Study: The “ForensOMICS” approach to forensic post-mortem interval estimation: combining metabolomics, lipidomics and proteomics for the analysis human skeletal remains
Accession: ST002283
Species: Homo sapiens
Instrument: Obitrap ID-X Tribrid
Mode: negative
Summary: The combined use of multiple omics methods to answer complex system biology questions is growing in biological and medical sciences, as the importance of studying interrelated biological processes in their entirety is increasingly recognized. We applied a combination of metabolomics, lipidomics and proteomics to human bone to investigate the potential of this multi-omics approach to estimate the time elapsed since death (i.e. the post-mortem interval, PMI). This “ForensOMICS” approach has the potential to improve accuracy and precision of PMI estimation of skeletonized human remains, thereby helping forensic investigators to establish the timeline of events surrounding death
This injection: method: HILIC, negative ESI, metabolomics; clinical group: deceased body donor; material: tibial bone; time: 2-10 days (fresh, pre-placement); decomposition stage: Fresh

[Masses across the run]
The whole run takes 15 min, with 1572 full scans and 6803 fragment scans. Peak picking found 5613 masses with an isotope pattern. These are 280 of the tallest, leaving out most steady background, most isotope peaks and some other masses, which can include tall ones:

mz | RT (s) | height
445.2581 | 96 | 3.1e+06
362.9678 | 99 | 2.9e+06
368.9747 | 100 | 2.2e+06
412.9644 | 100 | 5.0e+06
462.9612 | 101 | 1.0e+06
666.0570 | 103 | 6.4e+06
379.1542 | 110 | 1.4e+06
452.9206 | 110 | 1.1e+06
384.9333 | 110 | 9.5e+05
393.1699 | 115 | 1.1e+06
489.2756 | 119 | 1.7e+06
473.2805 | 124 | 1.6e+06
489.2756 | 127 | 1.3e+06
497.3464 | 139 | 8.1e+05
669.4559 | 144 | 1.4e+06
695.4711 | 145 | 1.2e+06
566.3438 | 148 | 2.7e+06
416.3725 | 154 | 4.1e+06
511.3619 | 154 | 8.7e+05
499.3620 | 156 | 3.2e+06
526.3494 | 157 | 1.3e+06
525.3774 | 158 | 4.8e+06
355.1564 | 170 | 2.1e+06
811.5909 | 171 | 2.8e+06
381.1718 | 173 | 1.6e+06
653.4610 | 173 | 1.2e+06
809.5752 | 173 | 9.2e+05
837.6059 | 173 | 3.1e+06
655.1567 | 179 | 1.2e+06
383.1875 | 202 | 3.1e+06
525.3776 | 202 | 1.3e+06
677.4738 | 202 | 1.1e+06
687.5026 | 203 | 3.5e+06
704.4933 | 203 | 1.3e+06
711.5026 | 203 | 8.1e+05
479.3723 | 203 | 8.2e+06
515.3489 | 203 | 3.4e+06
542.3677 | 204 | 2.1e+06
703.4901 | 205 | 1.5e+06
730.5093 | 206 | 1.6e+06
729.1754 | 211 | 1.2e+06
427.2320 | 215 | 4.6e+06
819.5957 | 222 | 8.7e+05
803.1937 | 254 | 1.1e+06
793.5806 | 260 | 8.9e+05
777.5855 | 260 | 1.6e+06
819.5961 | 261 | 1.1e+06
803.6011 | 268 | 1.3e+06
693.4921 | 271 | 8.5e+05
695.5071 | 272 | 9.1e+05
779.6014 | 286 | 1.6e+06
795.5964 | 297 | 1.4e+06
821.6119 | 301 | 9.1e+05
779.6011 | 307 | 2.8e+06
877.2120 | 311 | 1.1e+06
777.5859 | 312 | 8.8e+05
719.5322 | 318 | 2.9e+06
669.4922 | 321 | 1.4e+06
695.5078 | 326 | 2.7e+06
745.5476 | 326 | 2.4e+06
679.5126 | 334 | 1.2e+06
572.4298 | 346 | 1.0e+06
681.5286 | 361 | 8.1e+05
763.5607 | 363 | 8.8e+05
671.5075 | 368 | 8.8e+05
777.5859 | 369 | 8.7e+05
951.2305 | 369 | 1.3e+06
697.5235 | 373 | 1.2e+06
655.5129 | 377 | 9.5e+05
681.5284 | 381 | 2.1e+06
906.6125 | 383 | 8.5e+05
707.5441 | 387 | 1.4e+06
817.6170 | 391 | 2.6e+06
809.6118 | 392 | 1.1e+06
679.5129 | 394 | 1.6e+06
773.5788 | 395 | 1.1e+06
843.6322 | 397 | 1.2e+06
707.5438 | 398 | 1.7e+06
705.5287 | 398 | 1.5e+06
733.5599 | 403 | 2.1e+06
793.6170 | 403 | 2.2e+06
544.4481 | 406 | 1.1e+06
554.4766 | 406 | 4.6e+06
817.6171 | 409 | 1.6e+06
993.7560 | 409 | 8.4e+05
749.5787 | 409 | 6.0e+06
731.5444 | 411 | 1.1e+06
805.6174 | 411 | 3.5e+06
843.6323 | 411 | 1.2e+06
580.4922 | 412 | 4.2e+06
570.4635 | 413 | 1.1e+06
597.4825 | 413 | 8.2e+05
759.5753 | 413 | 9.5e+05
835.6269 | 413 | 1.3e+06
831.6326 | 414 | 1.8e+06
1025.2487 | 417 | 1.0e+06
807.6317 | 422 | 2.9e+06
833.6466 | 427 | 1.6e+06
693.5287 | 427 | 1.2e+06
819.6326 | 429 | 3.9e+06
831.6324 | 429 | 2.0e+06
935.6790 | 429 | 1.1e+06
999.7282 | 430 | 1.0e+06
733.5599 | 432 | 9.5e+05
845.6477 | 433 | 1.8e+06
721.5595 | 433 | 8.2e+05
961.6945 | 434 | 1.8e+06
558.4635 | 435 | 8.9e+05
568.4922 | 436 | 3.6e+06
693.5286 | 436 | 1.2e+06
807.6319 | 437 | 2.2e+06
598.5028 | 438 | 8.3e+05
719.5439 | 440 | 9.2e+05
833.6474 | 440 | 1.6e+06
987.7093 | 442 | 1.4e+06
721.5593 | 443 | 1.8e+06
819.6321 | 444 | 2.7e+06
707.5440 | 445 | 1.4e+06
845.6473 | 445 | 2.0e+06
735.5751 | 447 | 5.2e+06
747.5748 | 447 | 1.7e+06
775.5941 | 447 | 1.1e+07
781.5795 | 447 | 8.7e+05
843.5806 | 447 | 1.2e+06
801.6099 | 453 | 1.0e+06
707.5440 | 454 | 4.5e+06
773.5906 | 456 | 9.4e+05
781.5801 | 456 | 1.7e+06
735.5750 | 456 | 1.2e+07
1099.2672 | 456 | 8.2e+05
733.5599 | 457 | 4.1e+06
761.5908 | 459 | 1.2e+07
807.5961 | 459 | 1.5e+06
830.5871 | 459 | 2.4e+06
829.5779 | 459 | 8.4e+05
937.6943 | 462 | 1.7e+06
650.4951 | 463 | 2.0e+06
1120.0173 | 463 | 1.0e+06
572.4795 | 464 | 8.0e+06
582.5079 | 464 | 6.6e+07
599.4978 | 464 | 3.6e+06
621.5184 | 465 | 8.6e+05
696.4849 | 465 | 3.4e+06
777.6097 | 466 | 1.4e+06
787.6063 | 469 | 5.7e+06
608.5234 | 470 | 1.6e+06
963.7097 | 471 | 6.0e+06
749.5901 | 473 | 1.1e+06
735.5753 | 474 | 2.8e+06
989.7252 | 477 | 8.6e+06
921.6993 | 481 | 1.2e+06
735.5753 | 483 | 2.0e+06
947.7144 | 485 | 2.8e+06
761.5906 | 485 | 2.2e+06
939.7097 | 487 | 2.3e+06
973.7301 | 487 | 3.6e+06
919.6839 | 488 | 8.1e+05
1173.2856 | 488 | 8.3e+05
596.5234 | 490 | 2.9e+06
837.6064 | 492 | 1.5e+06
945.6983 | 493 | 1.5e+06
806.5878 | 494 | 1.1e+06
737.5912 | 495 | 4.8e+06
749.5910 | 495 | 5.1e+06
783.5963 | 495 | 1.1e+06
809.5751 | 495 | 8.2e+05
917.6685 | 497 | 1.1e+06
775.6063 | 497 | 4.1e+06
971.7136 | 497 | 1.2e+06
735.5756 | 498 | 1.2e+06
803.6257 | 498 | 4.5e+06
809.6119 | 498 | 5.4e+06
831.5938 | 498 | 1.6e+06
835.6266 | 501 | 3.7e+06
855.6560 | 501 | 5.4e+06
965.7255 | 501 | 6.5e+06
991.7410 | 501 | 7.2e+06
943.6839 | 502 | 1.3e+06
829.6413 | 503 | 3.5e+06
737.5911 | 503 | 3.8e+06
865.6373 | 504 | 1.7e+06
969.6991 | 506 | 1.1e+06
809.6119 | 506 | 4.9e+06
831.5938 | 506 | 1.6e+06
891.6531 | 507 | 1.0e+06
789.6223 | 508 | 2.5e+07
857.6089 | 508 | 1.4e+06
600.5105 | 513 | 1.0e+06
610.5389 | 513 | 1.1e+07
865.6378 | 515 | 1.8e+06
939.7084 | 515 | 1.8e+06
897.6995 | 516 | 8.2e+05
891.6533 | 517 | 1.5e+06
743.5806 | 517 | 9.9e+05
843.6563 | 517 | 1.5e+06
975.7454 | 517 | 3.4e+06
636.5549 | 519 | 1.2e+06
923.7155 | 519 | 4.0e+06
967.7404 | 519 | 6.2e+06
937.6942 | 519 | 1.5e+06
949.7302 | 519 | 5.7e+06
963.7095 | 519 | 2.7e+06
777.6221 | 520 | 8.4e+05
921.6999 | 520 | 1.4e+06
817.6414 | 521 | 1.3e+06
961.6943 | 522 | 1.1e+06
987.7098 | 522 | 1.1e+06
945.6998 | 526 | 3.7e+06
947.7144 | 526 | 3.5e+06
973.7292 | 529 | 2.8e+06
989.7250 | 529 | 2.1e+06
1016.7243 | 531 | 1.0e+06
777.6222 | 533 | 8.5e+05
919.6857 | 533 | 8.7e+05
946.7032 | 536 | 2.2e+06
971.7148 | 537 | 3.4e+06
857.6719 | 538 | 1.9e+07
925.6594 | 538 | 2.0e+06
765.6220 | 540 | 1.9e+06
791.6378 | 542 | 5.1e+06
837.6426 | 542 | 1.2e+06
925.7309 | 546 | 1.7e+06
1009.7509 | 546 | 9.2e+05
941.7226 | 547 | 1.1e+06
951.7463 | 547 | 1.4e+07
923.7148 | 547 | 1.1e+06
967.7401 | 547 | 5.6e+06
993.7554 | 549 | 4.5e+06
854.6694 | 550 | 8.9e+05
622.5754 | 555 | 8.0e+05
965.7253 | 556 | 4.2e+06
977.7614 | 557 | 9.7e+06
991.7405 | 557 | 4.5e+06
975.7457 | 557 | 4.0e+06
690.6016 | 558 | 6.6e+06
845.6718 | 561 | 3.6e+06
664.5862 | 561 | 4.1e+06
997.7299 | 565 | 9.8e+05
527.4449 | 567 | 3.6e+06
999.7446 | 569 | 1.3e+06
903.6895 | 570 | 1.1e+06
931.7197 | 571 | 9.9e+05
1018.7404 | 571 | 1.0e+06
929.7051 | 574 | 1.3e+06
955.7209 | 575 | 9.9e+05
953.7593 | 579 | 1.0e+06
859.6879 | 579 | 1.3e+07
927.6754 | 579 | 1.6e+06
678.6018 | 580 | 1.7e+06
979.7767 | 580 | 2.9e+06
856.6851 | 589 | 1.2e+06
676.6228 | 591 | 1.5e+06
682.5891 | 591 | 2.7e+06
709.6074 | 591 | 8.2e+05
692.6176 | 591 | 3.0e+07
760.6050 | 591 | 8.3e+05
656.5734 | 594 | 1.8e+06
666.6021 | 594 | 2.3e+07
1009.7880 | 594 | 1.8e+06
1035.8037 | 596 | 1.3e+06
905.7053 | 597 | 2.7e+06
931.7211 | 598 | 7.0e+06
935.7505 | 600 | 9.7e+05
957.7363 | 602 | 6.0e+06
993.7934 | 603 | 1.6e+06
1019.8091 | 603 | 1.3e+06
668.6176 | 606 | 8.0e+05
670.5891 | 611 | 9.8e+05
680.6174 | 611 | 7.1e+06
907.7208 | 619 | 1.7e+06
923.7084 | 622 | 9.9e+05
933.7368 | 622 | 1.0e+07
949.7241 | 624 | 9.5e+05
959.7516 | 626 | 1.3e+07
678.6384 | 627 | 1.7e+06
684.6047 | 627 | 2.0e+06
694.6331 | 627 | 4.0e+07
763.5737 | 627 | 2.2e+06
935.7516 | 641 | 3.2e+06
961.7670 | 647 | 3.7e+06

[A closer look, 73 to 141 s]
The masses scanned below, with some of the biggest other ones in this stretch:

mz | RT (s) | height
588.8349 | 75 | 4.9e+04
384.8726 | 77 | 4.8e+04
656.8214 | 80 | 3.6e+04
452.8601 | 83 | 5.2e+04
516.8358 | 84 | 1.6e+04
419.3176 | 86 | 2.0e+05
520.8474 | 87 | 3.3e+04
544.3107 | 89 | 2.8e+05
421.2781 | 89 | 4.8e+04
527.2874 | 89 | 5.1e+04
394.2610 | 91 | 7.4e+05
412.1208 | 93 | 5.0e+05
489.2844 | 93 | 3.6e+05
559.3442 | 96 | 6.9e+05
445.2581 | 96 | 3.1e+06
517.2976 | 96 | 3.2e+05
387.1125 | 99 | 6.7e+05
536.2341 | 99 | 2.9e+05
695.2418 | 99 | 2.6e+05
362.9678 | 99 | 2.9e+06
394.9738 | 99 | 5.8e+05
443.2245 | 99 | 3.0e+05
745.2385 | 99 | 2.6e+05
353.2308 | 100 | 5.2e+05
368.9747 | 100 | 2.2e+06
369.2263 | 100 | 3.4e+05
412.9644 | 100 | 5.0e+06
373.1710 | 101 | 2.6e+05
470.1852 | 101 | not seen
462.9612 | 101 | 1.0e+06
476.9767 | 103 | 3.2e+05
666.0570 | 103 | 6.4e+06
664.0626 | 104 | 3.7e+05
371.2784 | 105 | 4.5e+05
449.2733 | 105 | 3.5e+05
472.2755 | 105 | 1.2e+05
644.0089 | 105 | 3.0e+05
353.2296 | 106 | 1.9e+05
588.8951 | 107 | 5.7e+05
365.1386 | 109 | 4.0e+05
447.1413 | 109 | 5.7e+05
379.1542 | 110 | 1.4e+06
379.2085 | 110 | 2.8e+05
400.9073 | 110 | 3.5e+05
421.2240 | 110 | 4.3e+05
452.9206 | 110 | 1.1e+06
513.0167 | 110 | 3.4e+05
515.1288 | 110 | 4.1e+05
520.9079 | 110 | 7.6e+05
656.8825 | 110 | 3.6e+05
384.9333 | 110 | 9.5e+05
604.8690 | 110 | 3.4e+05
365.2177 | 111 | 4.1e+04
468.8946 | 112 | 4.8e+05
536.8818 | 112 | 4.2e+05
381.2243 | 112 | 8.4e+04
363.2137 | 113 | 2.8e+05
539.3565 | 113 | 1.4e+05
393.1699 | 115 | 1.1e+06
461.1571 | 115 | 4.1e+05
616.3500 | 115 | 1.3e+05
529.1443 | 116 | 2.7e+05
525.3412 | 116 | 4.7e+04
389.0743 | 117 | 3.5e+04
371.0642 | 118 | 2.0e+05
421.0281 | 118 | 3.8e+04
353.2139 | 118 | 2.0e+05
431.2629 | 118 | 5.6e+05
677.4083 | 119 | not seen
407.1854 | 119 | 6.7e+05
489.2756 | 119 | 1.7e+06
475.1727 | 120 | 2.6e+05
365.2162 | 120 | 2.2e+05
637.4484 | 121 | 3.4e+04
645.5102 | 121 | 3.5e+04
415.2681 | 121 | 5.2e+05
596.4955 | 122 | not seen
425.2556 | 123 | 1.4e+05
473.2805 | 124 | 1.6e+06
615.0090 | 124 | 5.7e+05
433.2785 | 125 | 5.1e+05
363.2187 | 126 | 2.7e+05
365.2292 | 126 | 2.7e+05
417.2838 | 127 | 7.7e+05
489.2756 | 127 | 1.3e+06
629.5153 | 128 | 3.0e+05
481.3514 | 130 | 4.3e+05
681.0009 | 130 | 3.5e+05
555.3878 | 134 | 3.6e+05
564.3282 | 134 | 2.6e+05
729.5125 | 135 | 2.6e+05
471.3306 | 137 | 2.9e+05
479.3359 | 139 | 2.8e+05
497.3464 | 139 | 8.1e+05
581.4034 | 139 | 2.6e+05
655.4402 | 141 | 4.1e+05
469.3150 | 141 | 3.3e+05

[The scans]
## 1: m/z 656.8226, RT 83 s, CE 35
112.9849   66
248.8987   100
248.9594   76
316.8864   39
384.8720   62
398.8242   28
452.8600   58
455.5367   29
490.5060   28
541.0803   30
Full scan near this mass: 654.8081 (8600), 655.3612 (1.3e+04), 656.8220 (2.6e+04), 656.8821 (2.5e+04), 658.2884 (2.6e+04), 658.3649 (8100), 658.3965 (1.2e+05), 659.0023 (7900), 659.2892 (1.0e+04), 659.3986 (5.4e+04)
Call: Reads as inorganic or metal-containing ion. Estimated probability 0.80.

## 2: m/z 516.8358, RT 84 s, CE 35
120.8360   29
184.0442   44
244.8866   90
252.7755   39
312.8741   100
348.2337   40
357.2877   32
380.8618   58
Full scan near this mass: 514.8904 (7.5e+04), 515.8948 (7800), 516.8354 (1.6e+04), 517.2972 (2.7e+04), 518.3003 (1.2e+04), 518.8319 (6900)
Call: Reads as inorganic or metal-containing ion. Estimated probability 0.65. The spectrum may be mixed.

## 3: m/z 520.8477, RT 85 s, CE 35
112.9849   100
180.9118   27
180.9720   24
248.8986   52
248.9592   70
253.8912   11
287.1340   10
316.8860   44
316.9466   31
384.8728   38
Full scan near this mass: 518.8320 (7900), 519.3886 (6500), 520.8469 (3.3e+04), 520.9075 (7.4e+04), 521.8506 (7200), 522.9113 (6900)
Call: Reads as inorganic or metal-containing ion. Estimated probability 0.80. The spectrum may be mixed.

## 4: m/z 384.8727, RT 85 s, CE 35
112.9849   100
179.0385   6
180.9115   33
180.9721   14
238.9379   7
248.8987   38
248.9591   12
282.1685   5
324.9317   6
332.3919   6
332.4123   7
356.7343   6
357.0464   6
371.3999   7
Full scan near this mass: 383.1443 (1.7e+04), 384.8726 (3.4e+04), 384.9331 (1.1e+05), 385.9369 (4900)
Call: Reads as inorganic or metal-containing ion. Estimated probability 0.80. The spectrum may be mixed.

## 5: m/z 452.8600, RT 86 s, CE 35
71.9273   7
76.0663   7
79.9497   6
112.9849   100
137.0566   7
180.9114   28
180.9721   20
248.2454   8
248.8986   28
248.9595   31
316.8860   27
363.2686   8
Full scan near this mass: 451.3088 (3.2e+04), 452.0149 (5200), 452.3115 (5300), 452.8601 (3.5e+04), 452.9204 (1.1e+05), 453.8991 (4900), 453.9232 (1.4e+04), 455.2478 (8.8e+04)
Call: Reads as inorganic or metal-containing ion. Estimated probability 0.80. The spectrum may be mixed.

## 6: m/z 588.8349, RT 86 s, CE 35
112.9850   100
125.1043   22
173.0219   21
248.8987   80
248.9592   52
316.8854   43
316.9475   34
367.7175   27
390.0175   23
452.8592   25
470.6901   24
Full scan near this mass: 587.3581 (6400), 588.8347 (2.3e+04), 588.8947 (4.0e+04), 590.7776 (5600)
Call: Reads as inorganic or metal-containing ion. Estimated probability 0.80. The spectrum may be mixed.

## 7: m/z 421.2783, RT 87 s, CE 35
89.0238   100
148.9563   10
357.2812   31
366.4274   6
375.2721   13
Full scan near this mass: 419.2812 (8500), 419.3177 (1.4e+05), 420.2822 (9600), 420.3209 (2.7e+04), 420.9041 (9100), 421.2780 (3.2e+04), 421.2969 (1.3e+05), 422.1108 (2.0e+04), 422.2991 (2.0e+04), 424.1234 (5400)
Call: Candidate ion formulas, none certain: C25H41O3S- 0.32. The spectrum may be mixed.

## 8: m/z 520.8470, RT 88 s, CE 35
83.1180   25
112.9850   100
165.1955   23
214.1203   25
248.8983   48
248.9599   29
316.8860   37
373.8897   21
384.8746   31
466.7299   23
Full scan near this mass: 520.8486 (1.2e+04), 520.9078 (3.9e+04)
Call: Reads as inorganic or metal-containing ion. Estimated probability 0.80. The spectrum may be mixed.

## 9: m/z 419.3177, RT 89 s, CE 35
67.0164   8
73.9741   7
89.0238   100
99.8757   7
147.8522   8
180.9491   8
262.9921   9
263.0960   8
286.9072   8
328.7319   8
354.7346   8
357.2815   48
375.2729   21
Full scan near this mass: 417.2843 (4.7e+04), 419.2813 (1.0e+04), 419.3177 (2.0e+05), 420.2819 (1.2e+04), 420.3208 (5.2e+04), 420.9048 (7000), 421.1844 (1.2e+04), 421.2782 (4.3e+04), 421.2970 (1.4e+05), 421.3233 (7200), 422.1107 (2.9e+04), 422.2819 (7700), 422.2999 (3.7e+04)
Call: Candidate ion formulas, none certain: C26H43O4- 0.23.

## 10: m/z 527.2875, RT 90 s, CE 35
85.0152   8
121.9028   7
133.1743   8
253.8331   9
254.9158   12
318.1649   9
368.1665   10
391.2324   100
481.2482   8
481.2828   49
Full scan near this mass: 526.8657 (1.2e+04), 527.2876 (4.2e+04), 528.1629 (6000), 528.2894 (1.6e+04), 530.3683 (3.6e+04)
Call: Neutral losses: CH2O2 to 481.2828. Candidate ion formulas, none certain: C26H44N2O7P- 0.14.

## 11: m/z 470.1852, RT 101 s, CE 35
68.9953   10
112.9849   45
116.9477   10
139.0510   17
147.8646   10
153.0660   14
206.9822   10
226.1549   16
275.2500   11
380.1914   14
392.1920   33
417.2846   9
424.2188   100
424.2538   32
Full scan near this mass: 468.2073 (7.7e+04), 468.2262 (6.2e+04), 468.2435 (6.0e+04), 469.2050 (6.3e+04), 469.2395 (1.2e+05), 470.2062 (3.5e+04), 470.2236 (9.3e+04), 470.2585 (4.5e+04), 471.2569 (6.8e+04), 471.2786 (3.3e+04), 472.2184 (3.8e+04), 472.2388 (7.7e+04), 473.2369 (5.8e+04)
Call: Reads as metal adduct ion. Estimated probability 0.51.

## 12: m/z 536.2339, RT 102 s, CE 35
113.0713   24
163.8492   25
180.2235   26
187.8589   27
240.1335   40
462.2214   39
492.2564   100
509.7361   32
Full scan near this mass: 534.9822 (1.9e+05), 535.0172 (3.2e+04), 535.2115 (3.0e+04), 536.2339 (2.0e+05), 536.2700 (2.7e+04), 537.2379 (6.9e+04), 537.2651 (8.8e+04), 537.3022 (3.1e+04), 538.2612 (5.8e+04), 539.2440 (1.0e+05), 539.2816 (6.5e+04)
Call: Composition C24H34N5O9-; not identified further. This scan alone may not settle the call. Much of the strong signal is not assigned to this ion.

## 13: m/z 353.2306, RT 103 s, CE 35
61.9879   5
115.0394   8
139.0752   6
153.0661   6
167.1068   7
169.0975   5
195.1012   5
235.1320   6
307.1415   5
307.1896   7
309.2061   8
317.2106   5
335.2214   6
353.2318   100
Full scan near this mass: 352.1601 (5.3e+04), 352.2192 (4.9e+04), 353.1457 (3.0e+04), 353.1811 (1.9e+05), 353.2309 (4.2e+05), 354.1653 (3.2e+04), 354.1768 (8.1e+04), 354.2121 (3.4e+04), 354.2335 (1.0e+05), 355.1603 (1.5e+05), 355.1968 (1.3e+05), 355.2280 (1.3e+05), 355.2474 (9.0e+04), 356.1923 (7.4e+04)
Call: Best ion formula, uncertain: C20H33O5-. This scan alone may not settle the call. Estimated probability 0.85.
Peak formulas, by exact mass: 353.2318 precursor; 335.2214 C20H31O4- (loss of H2O); 317.2106 C20H29O3- (loss of 2 H2O); 309.2061 C18H29O4- (loss of C2H4O); 307.1896 C18H27O4- (loss of C2H6O); 235.1320 C14H19O3-; 195.1012 C11H15O3-; 167.1068 C10H15O2-; 139.0752 C8H11O2-; 115.0394 C5H7O3-

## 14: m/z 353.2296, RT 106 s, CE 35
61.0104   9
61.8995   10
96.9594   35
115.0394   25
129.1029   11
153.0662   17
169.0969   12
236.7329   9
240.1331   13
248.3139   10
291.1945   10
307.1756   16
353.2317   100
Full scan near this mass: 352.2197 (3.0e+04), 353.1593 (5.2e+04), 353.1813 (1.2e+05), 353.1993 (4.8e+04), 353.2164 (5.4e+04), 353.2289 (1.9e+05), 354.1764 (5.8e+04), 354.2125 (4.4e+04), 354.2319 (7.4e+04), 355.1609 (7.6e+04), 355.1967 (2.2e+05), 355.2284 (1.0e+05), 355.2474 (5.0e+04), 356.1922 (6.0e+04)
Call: Composition C20H33O5-; not identified further. This scan alone may not settle the call. The spectrum may be mixed.

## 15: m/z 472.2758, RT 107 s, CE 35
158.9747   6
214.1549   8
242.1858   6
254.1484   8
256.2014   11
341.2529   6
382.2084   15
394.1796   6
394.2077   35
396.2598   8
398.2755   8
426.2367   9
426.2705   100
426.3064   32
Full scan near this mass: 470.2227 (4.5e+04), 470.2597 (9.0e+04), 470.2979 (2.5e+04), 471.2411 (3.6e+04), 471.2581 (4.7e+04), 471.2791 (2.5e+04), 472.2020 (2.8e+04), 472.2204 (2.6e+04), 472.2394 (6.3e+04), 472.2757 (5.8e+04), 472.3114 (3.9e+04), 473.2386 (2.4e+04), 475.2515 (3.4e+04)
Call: Best ion formula, uncertain: C21H38N5O7-. This scan alone may not settle the call. Estimated probability 0.89. The spectrum may be mixed.
Peak formulas, by exact mass: 426.2705 C20H36N5O5- (loss of CH2O2); 426.2367 C19H32N5O6- (loss of C2H6O); 398.2755 C19H36N5O4- (loss of C2H2O3); 396.2598 C19H34N5O4- (loss of C2H4O3); 394.2077 C18H28N5O5-; 382.2084 C17H28N5O5- (loss of C4H10O2); 341.2529 C17H33N4O3-; 256.2014 C13H26N3O2-; 242.1858 C12H24N3O2-; 214.1549 C10H20N3O2-

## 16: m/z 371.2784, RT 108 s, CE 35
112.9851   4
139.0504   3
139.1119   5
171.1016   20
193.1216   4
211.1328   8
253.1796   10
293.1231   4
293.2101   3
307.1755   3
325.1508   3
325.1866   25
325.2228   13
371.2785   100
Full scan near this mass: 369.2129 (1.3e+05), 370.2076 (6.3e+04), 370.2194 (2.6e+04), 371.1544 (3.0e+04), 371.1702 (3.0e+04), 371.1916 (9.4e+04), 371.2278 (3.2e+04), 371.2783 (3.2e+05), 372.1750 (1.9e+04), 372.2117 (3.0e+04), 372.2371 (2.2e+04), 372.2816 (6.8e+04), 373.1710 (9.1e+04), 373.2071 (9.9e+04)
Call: Likely formula C21H40O5 ([M-H]-, ion C21H39O5-).

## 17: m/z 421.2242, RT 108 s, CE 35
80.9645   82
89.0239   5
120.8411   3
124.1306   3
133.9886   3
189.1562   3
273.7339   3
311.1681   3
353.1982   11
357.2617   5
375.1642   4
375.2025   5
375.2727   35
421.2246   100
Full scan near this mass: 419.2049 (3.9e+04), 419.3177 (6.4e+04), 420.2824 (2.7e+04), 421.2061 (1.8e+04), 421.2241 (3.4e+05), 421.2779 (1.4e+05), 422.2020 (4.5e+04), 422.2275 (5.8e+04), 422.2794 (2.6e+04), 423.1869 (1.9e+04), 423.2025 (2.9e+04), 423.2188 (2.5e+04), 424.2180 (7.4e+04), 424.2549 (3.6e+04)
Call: Likely formula C20H38O7S ([M-H]-, ion C20H37O7S-). Estimated probability 0.86.
Ranked candidates for C20H38O7S [M-H]-: Docusate, CCCCC(CC)COC(=O)CC(C(=O)OCC(CC)CCCC)S(=O)(=O)O, p=0.26; 1,4-dioctoxy-1,4-dioxobutane-2-sulfonic acid, CCCCCCCCOC(=O)CC(C(=O)OCCCCCCCC)S(=O)(=O)O, p=0.10; 2,3-bis(2-ethylhexyl)-2-sulfobutanedioic acid, CCCCC(CC)CC(C(=O)O)C(CC(CC)CCCC)(C(=O)O)S(=O)(=O)O, p=0.08; other, p=0.56
Peak formulas, by exact mass: 421.2246 precursor; 357.2617 C20H37O5- (loss of O2S); 89.0239 C3H5O3-; 80.9645 HO3S-

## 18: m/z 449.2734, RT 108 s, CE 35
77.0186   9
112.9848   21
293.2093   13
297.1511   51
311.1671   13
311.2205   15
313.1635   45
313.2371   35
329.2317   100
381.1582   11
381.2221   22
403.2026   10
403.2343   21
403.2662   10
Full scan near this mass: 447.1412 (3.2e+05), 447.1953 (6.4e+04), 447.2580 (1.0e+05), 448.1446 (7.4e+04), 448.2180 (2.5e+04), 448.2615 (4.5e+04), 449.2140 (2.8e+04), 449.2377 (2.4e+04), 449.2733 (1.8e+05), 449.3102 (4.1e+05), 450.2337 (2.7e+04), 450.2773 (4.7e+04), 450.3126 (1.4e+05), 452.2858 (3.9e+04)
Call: Composition C22H41O9-; not identified further. Estimated probability 0.96. Class: Fatty Acyls. This scan alone may not settle the call. The spectrum may be mixed.
Peak formulas, by exact mass: 403.2662 C21H39O7- (loss of CH2O2); 403.2343 C20H35O8- (loss of C2H6O); 329.2317 C18H33O5-; 313.2371 C18H33O4-; 311.2205 C18H31O4-; 311.1671 C13H27O8-

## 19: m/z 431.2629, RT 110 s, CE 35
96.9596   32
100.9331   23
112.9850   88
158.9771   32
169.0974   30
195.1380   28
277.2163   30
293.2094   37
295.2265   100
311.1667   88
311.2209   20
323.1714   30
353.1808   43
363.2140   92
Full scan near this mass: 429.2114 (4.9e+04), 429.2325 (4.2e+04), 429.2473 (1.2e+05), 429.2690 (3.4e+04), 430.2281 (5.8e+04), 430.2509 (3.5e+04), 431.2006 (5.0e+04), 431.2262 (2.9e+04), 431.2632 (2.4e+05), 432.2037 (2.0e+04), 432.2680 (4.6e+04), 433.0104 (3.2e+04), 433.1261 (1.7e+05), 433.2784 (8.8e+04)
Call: Best ion formula, uncertain: C22H39O8-. This ion alone may not settle the call.

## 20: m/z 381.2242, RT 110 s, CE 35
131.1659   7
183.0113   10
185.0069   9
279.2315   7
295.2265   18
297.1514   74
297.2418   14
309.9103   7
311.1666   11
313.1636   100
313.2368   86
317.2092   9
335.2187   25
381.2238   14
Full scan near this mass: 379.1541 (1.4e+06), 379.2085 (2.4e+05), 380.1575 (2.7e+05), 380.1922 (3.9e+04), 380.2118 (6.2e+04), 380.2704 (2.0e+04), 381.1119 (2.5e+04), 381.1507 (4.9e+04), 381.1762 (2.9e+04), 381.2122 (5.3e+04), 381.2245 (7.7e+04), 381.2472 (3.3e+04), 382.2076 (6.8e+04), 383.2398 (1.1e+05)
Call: Neutral losses: C5H8 to 313.1636. The spectrum may be mixed.

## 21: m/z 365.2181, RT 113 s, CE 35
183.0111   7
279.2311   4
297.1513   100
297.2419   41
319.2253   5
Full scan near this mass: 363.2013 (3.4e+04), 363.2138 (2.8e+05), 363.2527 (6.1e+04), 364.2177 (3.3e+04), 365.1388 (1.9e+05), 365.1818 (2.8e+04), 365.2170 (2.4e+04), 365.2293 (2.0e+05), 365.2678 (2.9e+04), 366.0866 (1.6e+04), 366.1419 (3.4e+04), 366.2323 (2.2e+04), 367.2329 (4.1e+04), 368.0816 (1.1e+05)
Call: Best ion formula, uncertain: C18H35O5S-. The selected precursor is its M+2 isotope peak. Estimated probability 0.56. The spectrum may be mixed.

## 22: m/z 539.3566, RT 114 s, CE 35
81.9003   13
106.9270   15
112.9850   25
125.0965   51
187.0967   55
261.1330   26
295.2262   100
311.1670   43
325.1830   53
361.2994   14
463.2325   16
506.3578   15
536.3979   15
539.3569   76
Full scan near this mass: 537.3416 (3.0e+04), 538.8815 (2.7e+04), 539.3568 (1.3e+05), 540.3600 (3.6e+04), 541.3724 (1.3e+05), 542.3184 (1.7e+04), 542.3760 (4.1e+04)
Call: Likely formula C30H52O8 ([M-H]-, ion C30H51O8-). Estimated probability 0.83.
Peak formulas, by exact mass: 539.3569 precursor; 325.1830 C14H29O8-; 311.1670 C13H27O8-; 295.2262 C18H31O3-; 261.1330 C12H21O6-; 187.0967 C9H15O4-; 125.0965 C8H13O-

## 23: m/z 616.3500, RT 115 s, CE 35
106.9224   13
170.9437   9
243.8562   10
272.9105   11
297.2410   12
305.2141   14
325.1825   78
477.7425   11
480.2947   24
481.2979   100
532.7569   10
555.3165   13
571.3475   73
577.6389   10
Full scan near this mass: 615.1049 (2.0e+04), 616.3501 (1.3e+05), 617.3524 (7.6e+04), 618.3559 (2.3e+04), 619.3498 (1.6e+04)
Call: Candidate ion formulas, none certain: C34H50NO9- 0.24.

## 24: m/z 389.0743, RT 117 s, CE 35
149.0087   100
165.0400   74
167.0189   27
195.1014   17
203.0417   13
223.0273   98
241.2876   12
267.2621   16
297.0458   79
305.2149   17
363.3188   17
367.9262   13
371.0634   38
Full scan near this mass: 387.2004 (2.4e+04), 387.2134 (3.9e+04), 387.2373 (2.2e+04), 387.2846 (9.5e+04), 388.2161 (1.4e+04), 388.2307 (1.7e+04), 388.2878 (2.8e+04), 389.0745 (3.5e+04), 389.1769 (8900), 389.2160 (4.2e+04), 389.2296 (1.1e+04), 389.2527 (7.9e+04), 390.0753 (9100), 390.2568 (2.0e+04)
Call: Neutral losses: H2O to 371.0634. Candidate ion formulas, none certain: C14H18N2O9P- 0.56; C16H13N4O8- 0.31. The first would be C14H19N2O9P as [M-H]-. If C14H18N2O9P-: fragment formulas: 371.0634 C14H16N2O8P-, 297.0458 C8H14N2O8P-, 223.0273 C9H8N2O3P-, 195.1014 C11H15O3-, 165.0400 C5H9O6-, 149.0087 C4H5O6-. The spectrum may be mixed.

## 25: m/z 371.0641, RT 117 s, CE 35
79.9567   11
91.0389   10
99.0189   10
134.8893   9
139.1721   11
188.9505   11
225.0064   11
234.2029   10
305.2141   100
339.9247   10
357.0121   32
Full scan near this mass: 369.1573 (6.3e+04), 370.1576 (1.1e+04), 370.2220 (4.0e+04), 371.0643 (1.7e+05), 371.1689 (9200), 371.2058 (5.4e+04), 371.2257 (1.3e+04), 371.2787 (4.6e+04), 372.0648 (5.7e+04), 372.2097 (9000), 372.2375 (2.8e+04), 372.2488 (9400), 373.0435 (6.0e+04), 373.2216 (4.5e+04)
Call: Neutral losses: C6H10O4 to 225.0064.

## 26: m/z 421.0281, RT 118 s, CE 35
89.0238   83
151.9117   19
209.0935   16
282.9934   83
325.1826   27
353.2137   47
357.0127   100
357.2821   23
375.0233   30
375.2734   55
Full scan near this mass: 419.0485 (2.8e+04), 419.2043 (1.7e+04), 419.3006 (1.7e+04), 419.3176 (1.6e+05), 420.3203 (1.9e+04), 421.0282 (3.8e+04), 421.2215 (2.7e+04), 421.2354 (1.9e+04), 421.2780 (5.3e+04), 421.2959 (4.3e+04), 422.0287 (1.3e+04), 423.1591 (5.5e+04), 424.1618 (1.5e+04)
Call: Neutral losses: CH2O2 to 375.0233, CH2O2 + H2O to 357.0127. The spectrum may be mixed.

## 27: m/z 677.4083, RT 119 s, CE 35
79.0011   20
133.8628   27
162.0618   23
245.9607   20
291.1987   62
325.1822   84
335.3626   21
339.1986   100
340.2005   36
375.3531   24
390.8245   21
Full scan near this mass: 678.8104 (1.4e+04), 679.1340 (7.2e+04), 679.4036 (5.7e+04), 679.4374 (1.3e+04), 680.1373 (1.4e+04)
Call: Likely formula C34H62O13 ([M-H]-, ion C34H61O13-). This scan alone may not settle the call. Estimated probability 0.89.
Ranked candidates for C34H62O13 [M-H]-: CCCCCCCCCC(CC(=O)O)OC(=O)CC(CCCCCCC)OC1OC(C)C(O)C(O)C1OC1OC(C)C(O)C(O)C1O, p=0.17; CCCCCCCCCC(CC(=O)OC(CCCCCCC)CC(=O)O)OC1OC(C)C(O)C(O)C1OC1OC(C)C(O)C(O)C1O, p=0.04; other, p=0.79
Peak formulas, by exact mass: 325.1822 C21H25O3-

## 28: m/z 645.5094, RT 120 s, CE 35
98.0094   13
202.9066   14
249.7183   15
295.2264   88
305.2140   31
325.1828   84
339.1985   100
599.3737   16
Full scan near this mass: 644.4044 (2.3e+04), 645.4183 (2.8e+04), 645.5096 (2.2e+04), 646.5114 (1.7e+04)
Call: Candidate ion formulas, none certain: C40H69O6- 0.57. The first would be C40H70O6 as [M-H]-. If C40H69O6-: assigned ions: 339.1985 C22H27O3-, 325.1828 C21H25O3-, 305.2140 C19H29O3-, 295.2264 C18H31O3-. The spectrum may be mixed.

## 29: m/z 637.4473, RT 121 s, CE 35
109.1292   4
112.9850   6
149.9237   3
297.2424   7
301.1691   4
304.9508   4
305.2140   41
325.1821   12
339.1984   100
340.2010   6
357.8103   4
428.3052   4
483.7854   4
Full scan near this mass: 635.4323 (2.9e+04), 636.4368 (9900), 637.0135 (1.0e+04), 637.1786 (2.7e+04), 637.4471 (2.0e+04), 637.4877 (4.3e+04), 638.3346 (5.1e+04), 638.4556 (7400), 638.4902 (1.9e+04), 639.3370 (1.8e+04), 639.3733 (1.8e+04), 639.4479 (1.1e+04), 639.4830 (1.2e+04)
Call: Candidate ion formulas, none certain: C34H66ClO8- 0.09. The spectrum may be mixed.

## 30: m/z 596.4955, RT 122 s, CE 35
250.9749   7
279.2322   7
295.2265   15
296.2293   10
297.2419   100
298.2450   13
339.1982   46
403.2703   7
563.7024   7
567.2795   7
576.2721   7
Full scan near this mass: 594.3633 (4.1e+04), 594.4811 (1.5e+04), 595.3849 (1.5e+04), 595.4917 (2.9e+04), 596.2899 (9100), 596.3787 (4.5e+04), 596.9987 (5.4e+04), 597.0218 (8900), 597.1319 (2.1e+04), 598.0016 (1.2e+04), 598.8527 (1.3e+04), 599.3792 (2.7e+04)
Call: Composition C36H67O6-; not identified further. The selected precursor is its M+1 isotope peak. Estimated probability 0.95.

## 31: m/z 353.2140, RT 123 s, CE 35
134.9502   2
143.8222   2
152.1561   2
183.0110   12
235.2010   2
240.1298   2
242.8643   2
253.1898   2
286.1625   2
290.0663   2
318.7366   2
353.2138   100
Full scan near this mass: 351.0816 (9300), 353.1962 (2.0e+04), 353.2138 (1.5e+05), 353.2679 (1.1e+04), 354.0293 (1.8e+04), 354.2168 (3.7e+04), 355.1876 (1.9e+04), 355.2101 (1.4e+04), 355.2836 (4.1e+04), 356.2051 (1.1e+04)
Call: Best ion formula, uncertain: C20H33O3S-. This scan alone may not settle the call. Estimated probability 0.69.
Ranked candidates for C20H34O3S [M-H]-: 4-dodecan-4-yl-2,5-dimethylbenzenesulfonic acid, CCCCCCCCC(CCC)c1cc(C)c(S(=O)(=O)O)cc1C, p=0.05; 5-dodecan-5-yl-2,4-dimethylbenzenesulfonic acid, CCCCCCCC(CCCC)c1cc(S(=O)(=O)O)c(C)cc1C, p=0.04; 4-tetradecylbenzenesulfonic acid, CCCCCCCCCCCCCCc1ccc(S(=O)(=O)O)cc1, p=0.03; other, p=0.88
Peak formulas, by exact mass: 353.2138 precursor; 183.0110 C8H7O3S-

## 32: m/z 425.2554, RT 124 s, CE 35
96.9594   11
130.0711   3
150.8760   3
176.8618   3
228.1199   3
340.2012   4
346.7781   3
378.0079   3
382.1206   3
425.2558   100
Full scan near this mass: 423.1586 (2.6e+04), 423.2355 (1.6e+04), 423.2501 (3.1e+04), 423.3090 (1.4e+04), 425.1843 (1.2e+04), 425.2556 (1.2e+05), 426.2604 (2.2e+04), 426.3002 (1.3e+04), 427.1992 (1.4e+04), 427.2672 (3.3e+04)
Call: Best ion formula, uncertain: C20H41O7S-. This scan alone may not settle the call.

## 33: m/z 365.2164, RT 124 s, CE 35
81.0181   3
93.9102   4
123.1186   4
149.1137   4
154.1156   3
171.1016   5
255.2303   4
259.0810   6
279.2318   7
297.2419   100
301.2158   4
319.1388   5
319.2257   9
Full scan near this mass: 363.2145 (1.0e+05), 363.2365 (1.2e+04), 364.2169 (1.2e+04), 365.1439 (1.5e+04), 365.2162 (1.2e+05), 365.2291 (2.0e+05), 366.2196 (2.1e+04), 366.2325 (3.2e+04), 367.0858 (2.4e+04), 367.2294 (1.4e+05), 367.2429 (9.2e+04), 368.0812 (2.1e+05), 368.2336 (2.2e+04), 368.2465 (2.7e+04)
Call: Candidate ion formulas, none certain: C21H33O3S- 0.13. The spectrum may be mixed.

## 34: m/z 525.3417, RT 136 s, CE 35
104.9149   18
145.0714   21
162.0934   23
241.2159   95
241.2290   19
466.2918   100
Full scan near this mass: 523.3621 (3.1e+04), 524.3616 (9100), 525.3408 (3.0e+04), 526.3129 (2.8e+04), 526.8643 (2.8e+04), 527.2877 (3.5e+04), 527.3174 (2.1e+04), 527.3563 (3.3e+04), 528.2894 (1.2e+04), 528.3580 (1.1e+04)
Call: Composition C29H49O8-; not identified further. This ion alone may not settle the call. Estimated probability 0.98.
Peak formulas, by exact mass: 241.2159 C15H29O2-

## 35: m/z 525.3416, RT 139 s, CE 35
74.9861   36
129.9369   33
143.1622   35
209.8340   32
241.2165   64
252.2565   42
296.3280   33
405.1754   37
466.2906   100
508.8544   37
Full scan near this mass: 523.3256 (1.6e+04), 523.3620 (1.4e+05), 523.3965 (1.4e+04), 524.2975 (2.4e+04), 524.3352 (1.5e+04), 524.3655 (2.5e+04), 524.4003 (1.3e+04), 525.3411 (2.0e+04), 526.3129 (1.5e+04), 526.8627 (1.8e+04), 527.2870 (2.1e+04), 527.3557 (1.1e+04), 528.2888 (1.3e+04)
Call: Composition C29H49O8-; not identified further. This ion alone may not settle the call. Much of the strong signal is not assigned to this ion.

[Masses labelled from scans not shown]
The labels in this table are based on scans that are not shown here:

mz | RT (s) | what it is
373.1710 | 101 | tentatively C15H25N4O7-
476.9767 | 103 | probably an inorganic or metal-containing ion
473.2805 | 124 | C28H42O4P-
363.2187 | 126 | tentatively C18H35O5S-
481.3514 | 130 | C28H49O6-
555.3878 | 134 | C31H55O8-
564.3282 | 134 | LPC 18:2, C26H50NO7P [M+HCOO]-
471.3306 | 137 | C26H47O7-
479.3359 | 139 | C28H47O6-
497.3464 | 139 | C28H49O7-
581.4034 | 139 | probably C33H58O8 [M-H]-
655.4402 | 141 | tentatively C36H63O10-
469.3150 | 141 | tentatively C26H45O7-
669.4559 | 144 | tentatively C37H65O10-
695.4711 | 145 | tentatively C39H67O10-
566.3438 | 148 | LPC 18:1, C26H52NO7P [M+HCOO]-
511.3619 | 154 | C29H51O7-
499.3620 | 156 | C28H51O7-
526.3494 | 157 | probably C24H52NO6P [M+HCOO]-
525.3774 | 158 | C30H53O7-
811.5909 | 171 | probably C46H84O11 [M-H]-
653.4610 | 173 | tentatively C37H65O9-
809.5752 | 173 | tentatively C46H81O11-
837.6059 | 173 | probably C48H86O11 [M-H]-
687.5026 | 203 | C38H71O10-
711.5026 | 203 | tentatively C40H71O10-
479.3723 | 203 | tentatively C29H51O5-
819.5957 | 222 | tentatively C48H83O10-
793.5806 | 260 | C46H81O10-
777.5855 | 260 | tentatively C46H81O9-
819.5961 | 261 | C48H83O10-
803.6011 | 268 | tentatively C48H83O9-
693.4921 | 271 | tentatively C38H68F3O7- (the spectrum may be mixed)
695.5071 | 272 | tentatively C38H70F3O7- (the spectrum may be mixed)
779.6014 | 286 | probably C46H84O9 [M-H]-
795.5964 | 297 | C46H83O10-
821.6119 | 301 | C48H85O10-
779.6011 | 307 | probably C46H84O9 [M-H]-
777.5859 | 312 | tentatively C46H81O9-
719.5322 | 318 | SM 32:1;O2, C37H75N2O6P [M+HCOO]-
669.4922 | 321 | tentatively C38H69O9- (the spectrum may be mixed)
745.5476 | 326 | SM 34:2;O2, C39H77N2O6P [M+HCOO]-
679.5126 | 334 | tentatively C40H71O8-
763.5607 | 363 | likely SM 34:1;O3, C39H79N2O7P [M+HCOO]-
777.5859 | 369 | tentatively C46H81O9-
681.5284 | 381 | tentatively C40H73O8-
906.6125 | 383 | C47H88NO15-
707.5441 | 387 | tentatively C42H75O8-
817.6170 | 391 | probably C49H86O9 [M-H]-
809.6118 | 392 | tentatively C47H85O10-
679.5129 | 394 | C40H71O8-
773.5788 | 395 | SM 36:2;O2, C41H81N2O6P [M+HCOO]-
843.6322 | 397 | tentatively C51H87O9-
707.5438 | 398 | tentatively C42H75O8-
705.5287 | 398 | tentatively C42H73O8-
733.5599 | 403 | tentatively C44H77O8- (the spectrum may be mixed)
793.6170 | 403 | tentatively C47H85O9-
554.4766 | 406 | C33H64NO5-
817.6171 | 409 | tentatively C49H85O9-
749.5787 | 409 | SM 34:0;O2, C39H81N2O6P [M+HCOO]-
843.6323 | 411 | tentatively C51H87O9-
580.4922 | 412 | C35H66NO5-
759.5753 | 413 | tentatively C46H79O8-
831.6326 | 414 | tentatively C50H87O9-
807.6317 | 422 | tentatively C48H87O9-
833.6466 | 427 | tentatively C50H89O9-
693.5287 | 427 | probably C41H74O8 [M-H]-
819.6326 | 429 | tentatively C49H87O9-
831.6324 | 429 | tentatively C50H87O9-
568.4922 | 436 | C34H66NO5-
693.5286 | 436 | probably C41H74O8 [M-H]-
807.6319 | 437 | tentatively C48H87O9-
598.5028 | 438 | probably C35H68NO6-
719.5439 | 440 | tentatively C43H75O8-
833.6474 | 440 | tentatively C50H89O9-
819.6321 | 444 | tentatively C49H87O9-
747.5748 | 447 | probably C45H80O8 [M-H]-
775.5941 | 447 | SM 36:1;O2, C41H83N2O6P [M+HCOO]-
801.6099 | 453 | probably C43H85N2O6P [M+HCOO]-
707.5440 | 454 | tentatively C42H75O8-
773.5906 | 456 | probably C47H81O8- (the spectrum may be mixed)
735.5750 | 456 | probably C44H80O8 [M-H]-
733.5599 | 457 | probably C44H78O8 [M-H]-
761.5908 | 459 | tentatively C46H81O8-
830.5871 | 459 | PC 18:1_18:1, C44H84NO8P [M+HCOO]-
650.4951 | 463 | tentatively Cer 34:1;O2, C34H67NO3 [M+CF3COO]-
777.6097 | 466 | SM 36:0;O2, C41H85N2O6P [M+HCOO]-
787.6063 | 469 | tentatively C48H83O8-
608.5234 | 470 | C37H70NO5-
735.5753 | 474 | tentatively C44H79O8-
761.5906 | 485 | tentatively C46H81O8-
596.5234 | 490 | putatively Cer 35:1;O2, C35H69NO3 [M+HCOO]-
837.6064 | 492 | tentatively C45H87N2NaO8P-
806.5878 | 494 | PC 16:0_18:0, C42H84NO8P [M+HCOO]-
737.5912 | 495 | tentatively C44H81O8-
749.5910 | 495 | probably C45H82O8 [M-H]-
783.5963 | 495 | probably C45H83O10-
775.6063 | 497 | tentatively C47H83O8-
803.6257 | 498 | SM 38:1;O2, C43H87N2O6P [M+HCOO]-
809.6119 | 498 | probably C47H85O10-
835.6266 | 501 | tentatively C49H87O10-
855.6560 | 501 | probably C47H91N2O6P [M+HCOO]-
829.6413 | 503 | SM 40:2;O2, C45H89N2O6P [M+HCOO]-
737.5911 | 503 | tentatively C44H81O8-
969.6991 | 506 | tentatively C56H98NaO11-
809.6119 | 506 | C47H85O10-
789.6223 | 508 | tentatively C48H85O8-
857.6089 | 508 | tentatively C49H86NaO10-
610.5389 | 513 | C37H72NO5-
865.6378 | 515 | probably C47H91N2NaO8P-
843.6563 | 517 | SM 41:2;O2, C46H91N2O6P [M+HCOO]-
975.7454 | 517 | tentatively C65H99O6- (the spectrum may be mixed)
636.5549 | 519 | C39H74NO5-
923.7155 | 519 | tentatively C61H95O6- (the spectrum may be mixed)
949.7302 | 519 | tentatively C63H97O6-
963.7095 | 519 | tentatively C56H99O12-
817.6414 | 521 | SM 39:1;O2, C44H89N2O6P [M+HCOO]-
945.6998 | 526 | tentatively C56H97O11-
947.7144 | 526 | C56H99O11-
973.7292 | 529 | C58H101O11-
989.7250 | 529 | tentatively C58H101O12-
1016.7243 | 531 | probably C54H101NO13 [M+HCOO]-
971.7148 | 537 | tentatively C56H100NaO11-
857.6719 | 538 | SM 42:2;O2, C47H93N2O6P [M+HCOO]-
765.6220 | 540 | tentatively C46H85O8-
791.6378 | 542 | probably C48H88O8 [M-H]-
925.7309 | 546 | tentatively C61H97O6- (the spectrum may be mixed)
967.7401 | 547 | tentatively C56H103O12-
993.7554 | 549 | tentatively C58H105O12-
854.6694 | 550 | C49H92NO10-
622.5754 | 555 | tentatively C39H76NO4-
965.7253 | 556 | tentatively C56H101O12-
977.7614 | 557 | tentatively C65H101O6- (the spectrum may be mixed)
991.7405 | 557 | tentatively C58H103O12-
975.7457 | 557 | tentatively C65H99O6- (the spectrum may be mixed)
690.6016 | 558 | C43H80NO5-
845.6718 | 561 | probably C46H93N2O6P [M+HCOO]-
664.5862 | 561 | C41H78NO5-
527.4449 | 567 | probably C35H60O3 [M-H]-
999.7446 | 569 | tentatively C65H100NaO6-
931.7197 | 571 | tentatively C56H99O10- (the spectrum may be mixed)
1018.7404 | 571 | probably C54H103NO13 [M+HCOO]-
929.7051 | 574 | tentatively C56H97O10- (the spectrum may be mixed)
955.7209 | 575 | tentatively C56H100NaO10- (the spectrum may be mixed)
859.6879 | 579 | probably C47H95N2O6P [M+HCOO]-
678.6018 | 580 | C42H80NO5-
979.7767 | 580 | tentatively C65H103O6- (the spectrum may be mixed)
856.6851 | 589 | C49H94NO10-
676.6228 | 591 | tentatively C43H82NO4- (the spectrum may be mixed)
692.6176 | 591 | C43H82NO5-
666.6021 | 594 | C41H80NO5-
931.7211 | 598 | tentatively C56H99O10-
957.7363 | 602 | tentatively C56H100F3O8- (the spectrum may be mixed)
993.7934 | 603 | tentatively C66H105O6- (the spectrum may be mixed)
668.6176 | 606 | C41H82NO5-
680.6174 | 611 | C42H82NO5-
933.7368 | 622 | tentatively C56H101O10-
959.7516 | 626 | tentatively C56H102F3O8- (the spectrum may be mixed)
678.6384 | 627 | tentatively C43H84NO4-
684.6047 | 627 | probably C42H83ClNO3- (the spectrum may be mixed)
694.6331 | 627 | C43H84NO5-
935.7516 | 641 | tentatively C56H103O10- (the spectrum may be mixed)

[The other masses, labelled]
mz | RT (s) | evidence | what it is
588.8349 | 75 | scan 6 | probably an inorganic or metal-containing ion
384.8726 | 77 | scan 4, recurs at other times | probably an inorganic or metal-containing ion (perhaps background, or a peak's tail)
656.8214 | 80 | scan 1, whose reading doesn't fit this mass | unknown
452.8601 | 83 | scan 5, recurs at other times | probably an inorganic or metal-containing ion (perhaps background, or a peak's tail)
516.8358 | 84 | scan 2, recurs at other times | probably an inorganic or metal-containing ion (perhaps background, or a peak's tail)
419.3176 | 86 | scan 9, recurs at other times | unknown (perhaps background, or a peak's tail)
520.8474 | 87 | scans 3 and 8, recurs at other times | probably an inorganic or metal-containing ion (perhaps background, or a peak's tail)
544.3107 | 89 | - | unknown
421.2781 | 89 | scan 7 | unknown
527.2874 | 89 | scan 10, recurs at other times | unknown (perhaps background, or a peak's tail)
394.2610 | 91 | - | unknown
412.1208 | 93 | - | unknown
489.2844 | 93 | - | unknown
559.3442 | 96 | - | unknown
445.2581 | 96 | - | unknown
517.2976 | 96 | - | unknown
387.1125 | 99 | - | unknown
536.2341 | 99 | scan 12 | probably C24H34N5O9- (the spectrum may be mixed)
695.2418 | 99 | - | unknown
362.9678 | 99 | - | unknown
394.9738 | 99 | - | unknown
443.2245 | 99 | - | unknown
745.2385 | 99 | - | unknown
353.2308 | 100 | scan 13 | tentatively C20H33O5-
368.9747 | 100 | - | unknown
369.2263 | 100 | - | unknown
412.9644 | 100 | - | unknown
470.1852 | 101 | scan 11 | probably a metal adduct ion (not in the survey scan, so doubtful)
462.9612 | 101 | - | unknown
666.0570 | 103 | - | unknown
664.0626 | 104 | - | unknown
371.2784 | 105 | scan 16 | probably C21H40O5 [M-H]-
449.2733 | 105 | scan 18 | probably C22H41O9- (the spectrum may be mixed)
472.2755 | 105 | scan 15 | tentatively C21H38N5O7- (the spectrum may be mixed)
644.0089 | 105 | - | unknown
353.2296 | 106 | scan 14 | probably C20H33O5- (the spectrum may be mixed)
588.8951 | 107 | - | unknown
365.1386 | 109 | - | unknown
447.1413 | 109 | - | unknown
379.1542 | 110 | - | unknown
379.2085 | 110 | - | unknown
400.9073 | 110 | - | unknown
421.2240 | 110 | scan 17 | probably C20H38O7S [M-H]-
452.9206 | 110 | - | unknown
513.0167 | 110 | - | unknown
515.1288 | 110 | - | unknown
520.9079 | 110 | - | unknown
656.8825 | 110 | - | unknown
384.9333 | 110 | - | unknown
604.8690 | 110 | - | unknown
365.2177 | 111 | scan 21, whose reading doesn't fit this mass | unknown
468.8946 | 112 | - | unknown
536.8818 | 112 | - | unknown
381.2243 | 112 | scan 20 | unknown
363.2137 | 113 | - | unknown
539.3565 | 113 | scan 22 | probably C30H52O8 [M-H]-
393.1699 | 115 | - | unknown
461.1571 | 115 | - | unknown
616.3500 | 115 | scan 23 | unknown
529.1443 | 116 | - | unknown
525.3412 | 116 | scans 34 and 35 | probably C29H49O8-
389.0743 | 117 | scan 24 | unknown
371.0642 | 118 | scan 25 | unknown
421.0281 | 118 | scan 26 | unknown
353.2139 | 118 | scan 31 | tentatively C20H33O3S-
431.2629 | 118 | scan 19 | tentatively C22H39O8-
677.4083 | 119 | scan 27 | probably C34H62O13 [M-H]- (not in the survey scan, so doubtful)
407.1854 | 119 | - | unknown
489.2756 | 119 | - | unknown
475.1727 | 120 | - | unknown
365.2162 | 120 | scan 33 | unknown
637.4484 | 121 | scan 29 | unknown
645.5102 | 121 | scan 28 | unknown
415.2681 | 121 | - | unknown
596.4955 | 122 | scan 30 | perhaps an isotope peak of C36H67O6- (not in the survey scan, so doubtful)
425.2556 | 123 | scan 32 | tentatively C20H41O7S-
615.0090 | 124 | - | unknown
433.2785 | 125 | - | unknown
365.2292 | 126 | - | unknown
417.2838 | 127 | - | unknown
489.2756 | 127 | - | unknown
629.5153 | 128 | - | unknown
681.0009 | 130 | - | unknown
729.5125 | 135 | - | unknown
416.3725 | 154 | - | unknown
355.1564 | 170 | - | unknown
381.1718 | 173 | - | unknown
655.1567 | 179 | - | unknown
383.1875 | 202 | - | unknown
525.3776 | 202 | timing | probably [M+HCOO]- of the molecule that gives 479.3723 (tentatively C29H52O5)
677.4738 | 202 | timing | probably [M+Cl]- of the molecule that gives 687.5026 (C37H70O8)
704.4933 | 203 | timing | probably [M+NO3]- of the molecule that gives 687.5026 (C37H70O8)
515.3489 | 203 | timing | probably [M+Cl]- of the molecule that gives 479.3723 (tentatively C29H52O5)
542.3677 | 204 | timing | probably [M+NO3]- of the molecule that gives 479.3723 (tentatively C29H52O5)
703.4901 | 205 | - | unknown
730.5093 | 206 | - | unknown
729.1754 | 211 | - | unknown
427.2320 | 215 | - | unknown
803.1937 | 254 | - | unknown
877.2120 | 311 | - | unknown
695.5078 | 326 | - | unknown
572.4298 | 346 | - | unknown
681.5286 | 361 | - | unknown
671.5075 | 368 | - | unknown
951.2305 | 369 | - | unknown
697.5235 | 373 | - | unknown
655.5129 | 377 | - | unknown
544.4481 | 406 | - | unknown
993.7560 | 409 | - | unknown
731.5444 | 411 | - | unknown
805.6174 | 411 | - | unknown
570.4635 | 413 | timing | probably [M+Cl]- of the molecule that gives 580.4922 (C34H65NO3)
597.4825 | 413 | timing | probably [M+NO3]- of the molecule that gives 580.4922 (C34H65NO3)
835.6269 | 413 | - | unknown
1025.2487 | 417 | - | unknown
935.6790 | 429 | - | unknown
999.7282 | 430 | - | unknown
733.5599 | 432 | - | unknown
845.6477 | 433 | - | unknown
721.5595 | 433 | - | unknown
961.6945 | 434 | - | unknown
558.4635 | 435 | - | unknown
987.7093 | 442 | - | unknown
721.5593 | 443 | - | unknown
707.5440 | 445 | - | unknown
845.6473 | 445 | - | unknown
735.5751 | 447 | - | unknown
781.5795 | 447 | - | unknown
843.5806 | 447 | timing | probably [M+HCOO+HCOONa]- of the molecule that gives 775.5941 (SM 36:1;O2)
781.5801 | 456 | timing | probably [M+HCOO]- of the molecule that gives 735.5750 (C44H80O8)
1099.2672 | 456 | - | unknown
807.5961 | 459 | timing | probably [M+HCOO]- of the molecule that gives 761.5908 (tentatively C46H82O8)
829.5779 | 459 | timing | probably [M-H+HCOONa]- of the molecule that gives 761.5908 (tentatively C46H82O8)
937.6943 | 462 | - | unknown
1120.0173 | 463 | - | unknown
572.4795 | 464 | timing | probably [M+Cl]- of the molecule that gives 650.4951 (tentatively Cer 34:1;O2)
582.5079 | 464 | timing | probably [M+HCOO]- of the molecule that gives 650.4951 (tentatively Cer 34:1;O2)
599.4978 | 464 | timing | probably [M+NO3]- of the molecule that gives 650.4951 (tentatively Cer 34:1;O2)
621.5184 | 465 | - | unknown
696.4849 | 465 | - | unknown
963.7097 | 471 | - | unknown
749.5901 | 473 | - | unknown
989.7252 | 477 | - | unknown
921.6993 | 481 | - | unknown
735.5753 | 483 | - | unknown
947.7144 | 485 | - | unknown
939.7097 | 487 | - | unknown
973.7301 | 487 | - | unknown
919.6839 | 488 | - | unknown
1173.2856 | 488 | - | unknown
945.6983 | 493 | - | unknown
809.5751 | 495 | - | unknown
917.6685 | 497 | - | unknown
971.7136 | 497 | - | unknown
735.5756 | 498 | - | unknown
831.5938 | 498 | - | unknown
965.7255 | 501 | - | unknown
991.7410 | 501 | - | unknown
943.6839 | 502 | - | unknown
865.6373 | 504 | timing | probably [M-H+CH3COONa]- of the molecule that gives 829.6413 (SM 40:2;O2)
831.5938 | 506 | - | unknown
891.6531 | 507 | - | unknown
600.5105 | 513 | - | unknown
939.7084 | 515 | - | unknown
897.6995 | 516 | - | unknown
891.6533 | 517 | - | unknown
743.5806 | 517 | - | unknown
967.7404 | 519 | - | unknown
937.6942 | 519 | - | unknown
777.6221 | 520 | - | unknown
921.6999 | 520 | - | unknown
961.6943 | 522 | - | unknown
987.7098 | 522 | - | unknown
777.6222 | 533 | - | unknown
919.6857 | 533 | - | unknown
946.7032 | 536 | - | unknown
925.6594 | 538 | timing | probably [M+HCOO+HCOONa]- of the molecule that gives 857.6719 (SM 42:2;O2)
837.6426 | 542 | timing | probably [M+HCOO]- of the molecule that gives 791.6378 (C48H88O8)
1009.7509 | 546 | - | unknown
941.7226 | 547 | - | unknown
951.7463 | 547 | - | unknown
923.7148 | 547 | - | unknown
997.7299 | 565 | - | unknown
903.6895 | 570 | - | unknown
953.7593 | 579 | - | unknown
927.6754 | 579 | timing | probably [M+HCOO+HCOONa]- of the molecule that gives 859.6879 (C47H95N2O6P)
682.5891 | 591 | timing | probably [M+Cl]- of the molecule that gives 692.6176 (C42H81NO3)
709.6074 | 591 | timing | probably [M+NO3]- of the molecule that gives 692.6176 (C42H81NO3)
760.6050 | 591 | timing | probably [M+HCOO+HCOONa]- of the molecule that gives 692.6176 (C42H81NO3)
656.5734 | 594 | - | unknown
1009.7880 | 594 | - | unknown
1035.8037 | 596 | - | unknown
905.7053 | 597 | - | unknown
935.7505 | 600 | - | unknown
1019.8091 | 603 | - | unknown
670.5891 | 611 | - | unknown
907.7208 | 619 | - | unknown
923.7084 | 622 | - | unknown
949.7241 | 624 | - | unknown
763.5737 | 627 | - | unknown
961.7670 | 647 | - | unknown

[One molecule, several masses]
- At 203 s, 3 masses probably come from one molecule, C37H70O8: 687.5026 [M+HCOO]-, 677.4738 [M+Cl]- and 704.4933 [M+NO3]-.
- At 203 s, 4 masses probably come from one molecule, C29H52O5: 479.3723 [M-H]-, 525.3776 [M+HCOO]-, 515.3489 [M+Cl]- and 542.3677 [M+NO3]-.
- At 412 s, 3 masses probably come from one molecule, C34H65NO3: 580.4922 [M+HCOO]-, 570.4635 [M+Cl]- and 597.4825 [M+NO3]-.
- At 447 s, 2 masses probably come from one molecule, SM 36:1;O2 (C41H83N2O6P): 775.5941 [M+HCOO]- and 843.5806 [M+HCOO+HCOONa]-.
- At 456 s, 2 masses probably come from one molecule, C44H80O8: 735.5750 [M-H]- and 781.5801 [M+HCOO]-.
- At 459 s, 3 masses probably come from one molecule, C46H82O8: 761.5908 [M-H]-, 807.5961 [M+HCOO]- and 829.5779 [M-H+HCOONa]-.
- At 463 s, 4 masses probably come from one molecule, tentatively Cer 34:1;O2 (C34H67NO3): 650.4951 [M+CF3COO]-, 582.5079 [M+HCOO]-, 572.4795 [M+Cl]- and 599.4978 [M+NO3]-.
- At 503 s, 2 masses probably come from one molecule, SM 40:2;O2 (C45H89N2O6P): 829.6413 [M+HCOO]- and 865.6373 [M-H+CH3COONa]-.
- At 538 s, 2 masses probably come from one molecule, SM 42:2;O2 (C47H93N2O6P): 857.6719 [M+HCOO]- and 925.6594 [M+HCOO+HCOONa]-.
- At 542 s, 2 masses probably come from one molecule, C48H88O8: 791.6378 [M-H]- and 837.6426 [M+HCOO]-.
- At 579 s, 2 masses probably come from one molecule, C47H95N2O6P: 859.6879 [M+HCOO]- and 927.6754 [M+HCOO+HCOONa]-.
- At 591 s, 4 masses probably come from one molecule, C42H81NO3: 692.6176 [M+HCOO]-, 682.5891 [M+Cl]-, 709.6074 [M+NO3]- and 760.6050 [M+HCOO+HCOONa]-.